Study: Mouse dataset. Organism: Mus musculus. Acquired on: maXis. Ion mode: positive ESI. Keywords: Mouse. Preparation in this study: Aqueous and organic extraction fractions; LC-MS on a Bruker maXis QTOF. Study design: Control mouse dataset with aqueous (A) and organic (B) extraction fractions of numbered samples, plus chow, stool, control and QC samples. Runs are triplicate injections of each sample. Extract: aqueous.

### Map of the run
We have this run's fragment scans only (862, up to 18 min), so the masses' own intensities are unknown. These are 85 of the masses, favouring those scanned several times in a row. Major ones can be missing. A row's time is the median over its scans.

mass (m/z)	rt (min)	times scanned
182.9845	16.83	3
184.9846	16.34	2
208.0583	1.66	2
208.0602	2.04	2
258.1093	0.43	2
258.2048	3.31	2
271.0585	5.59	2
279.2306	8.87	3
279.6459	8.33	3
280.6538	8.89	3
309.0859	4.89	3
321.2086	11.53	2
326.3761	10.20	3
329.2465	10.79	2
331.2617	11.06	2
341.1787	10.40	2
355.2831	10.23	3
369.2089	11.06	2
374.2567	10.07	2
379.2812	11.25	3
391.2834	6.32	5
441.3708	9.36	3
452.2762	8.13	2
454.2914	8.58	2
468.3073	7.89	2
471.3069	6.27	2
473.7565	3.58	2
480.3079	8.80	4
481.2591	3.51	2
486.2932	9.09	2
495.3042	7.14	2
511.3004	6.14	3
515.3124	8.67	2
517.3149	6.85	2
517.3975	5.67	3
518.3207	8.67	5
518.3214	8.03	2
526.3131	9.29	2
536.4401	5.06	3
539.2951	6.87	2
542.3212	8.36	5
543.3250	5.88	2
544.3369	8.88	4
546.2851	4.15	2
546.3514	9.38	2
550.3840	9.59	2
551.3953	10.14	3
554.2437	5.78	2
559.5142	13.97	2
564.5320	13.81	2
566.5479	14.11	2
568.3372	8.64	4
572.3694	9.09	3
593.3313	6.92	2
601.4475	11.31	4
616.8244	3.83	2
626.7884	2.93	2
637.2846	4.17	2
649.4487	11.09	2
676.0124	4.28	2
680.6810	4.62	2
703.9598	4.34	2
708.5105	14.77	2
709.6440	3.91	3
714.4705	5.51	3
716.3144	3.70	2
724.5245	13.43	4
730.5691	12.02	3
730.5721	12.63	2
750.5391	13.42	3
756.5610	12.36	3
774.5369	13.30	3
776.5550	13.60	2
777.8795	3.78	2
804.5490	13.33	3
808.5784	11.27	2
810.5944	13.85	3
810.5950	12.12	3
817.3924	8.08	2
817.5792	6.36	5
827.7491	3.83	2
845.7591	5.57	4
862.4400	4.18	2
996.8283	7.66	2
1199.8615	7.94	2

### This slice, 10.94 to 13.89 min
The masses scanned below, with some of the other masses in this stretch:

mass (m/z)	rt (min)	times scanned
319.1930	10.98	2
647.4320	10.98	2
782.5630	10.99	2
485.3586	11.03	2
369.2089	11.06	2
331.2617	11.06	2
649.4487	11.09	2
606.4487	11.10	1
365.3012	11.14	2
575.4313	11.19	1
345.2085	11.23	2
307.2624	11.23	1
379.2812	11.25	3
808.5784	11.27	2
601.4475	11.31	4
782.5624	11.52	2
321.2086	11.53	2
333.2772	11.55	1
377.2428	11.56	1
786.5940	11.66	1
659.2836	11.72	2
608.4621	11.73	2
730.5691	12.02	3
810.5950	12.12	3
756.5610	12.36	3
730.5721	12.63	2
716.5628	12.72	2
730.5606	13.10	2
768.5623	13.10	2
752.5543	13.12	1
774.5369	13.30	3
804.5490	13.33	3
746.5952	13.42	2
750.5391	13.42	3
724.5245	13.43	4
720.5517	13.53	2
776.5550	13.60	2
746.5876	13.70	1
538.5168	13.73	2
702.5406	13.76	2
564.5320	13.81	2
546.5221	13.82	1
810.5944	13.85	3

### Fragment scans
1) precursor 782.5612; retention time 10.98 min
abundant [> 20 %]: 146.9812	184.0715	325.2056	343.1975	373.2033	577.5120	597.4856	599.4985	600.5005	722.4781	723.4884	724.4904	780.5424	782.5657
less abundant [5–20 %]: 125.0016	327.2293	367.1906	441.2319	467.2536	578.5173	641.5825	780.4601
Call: Tentatively the lipid PC 34:1 (C42H82NO8P, [M+Na]+).
Peaks:
- 782.5657 = C42H82NNaO8P+ precursor
- 724.4904 = C38H72NNaO8P+ (loss of C4H10)
- 723.4884 = C39H73NaO8P+ (loss of C3H9N)
- 641.5825 = C41H78NaO3+ (loss of CH4NO5P)
- 467.2536 = C23H41NaO6P+
- 146.9812 = C2H5NaO4P+

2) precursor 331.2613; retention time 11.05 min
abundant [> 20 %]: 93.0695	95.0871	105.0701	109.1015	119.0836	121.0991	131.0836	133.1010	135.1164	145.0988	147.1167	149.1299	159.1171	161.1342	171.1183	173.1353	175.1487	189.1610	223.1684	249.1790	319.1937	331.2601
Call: The ion is C22H35O2+. A better scan would help confirm this.

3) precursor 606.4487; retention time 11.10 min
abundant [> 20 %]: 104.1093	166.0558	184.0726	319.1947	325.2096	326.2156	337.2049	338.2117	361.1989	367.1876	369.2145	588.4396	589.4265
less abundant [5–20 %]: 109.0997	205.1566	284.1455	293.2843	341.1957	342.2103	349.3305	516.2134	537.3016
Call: Ion C32H65NO7P+, likely [M+H]+ of C32H64NO7P; structure open.

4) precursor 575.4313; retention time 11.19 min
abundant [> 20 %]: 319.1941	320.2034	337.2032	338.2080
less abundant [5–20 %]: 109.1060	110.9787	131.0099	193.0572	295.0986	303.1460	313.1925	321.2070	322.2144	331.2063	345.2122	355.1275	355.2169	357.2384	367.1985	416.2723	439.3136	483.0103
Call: Tentative composition C35H59O6+. A better scan would help confirm this. Much of the strong signal is not assigned to this ion.

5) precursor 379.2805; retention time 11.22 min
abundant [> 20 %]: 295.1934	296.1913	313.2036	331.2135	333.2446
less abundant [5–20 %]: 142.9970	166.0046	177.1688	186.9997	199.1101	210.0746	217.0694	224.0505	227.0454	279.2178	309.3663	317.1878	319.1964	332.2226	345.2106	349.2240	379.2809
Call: The ion is C21H40NaO4+. This ion alone may not settle the call. Much of the strong signal is not assigned to this ion.

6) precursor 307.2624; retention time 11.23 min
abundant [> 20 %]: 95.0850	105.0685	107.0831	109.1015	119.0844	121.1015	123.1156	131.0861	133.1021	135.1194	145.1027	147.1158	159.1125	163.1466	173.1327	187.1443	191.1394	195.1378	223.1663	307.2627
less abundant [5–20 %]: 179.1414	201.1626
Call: The ion is C20H35O2+.

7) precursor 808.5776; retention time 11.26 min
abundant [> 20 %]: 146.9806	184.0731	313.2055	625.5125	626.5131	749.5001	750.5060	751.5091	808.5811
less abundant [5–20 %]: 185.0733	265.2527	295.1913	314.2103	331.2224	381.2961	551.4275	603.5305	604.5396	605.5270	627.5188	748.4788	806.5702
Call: Tentatively the lipid PC 36:2 (C44H84NO8P, [M+Na]+).
Peaks:
- 808.5811 = C44H84NNaO8P+ precursor
- 751.5091 = C40H75NNaO8P+•
- 750.5060 = C40H74NNaO8P+ (loss of C4H10)
- 331.2224 = C19H32NaO3+
- 295.1913 = C17H27O4+
- 265.2527 = C18H33O+
- 146.9806 = C2H5NaO4P+

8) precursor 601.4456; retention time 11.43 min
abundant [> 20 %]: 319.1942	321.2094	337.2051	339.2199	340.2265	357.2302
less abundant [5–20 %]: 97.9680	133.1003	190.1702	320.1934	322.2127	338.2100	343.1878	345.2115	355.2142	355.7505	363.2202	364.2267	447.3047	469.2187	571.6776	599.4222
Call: By mass alone: 133.1003 C10H13+.

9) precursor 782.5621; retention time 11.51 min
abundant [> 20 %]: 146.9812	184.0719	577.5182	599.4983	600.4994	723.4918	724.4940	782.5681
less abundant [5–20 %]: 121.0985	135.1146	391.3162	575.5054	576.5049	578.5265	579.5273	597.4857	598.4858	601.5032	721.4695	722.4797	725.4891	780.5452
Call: Ion C42H82NNaO8P+, likely [M+Na]+ of C42H82NO8P; structure open. Class: Glycerophospholipids.
Peaks:
- 782.5681 = C42H82NNaO8P+ precursor
- 723.4918 = C39H73NaO8P+ (loss of C3H9N)
- 391.3162 = C23H44NaO3+
- 146.9812 = C2H5NaO4P+

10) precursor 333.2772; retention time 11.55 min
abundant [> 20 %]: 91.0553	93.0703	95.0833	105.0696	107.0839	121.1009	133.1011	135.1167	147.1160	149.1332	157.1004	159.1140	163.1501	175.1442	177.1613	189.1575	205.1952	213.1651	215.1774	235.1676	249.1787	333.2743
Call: The ion is C22H37O2+. Much of the strong signal is not assigned to this ion.

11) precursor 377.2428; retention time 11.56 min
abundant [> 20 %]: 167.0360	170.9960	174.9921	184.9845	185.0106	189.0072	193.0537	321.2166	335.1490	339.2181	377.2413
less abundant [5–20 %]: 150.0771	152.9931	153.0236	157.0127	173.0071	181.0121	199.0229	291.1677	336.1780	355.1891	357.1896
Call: Tentative composition C21H33N2O4+. Much of the strong signal is not assigned to this ion.

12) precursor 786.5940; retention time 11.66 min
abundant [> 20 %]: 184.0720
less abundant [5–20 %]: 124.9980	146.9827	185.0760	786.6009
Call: Tentative composition C44H85NO8P+. Class: Glycerophospholipids.
Peaks:
- 786.6009 = C44H85NO8P+ precursor
- 184.0720 = C5H15NO4P+
- 146.9827 = C4H4O4P+

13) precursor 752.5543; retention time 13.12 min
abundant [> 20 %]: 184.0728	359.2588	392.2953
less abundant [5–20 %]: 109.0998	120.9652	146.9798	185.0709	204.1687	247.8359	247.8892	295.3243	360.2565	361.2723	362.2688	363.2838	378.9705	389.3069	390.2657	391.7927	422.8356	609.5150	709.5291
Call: Tentative composition C43H79NO7P+.
Peaks:
- 392.2953 = C27H38NO+
- 390.2657 = C23H36NO4+
- 362.2688 = C22H36NO3+
- 361.2723 = C23H37O3+
- 359.2588 = C23H35O3+
- 184.0728 = C5H15NO4P+
- 109.0998 = C8H13+

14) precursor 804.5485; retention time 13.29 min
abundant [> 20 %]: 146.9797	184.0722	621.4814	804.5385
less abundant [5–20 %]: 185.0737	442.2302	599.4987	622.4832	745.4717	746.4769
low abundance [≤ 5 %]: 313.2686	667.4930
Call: The ion is C44H80NNaO8P+.
Peaks:
- 745.4717 = C41H71NaO8P+ (loss of C3H9N)

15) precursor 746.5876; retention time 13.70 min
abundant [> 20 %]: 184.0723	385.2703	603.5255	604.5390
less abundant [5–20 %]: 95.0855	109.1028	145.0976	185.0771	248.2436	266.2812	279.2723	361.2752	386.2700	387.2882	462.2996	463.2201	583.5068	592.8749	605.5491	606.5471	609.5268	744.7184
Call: By mass alone: 95.0855 C7H11+.

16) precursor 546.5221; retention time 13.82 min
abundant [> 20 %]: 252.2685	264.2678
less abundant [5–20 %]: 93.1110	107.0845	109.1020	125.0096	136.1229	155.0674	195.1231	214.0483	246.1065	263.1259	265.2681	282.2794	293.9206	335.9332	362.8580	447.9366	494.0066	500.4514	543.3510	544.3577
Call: The fragments point to ceramide: Cer 18:1;O2/18:1, C36H69NO3, [M+H-H2O]+.
Peaks:
- 282.2794 = C18H36NO+
- 264.2678 = C18H34N+
- 252.2685 = C17H34N+
- 109.1020 = C8H13+
- 107.0845 = C8H11+

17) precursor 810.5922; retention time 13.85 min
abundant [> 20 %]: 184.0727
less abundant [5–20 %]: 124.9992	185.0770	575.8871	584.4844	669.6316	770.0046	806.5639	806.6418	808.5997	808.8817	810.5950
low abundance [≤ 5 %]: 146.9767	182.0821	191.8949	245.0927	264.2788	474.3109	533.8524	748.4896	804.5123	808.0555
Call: Ion C46H85NO8P+, likely [M+H]+ of C46H84NO8P; structure open. A better scan would help confirm this.
Peaks:
- 810.5950 = C46H85NO8P+ precursor
- 245.0927 = C11H18O4P+
- 184.0727 = C5H15NO4P+
- 182.0821 = C9H12NO3+
- 124.9992 = C2H6O4P+

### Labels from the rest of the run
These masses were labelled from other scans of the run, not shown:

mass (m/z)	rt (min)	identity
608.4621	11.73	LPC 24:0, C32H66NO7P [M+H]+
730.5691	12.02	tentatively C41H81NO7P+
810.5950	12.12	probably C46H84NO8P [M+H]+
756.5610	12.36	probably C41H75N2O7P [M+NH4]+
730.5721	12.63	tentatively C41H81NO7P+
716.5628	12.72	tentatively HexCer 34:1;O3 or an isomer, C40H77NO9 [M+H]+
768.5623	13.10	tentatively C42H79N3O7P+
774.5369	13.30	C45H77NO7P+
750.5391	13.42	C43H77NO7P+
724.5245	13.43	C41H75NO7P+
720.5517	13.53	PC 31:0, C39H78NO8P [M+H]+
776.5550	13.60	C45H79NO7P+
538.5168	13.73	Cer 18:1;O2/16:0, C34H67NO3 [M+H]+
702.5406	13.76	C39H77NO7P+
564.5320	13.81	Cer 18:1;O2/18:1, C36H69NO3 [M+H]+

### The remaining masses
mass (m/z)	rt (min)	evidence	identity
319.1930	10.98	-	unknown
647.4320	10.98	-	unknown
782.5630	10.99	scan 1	tentatively PC 34:1, C42H82NO8P [M+Na]+
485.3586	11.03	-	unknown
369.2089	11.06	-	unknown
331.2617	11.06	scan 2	probably C22H35O2+
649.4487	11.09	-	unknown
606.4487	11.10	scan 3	probably C32H64NO7P [M+H]+
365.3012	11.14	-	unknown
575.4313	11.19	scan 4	tentatively C35H59O6+ (the spectrum may be mixed)
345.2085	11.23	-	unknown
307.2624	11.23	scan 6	probably C20H35O2+
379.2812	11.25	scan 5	probably C21H40NaO4+ (the spectrum may be mixed)
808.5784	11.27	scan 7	tentatively PC 36:2, C44H84NO8P [M+Na]+
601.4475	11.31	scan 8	unknown
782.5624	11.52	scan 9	probably C42H82NO8P [M+Na]+
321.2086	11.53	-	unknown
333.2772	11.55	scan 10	probably C22H37O2+ (the spectrum may be mixed)
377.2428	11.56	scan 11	tentatively C21H33N2O4+ (the spectrum may be mixed)
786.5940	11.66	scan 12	tentatively C44H85NO8P+
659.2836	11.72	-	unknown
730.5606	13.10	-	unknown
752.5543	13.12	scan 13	tentatively C43H79NO7P+
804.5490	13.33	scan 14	C44H80NNaO8P+
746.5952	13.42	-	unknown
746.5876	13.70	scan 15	unknown
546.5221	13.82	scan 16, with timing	probably [M+H-H2O]+ of the molecule that gives 564.5320 (Cer 18:1;O2/18:1)
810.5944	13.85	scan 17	probably C46H84NO8P [M+H]+

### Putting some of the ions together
- At 13.81 min, 2 masses probably come from one molecule, Cer 18:1;O2/18:1 (C36H69NO3): 564.5320 [M+H]+ and 546.5221 [M+H-H2O]+.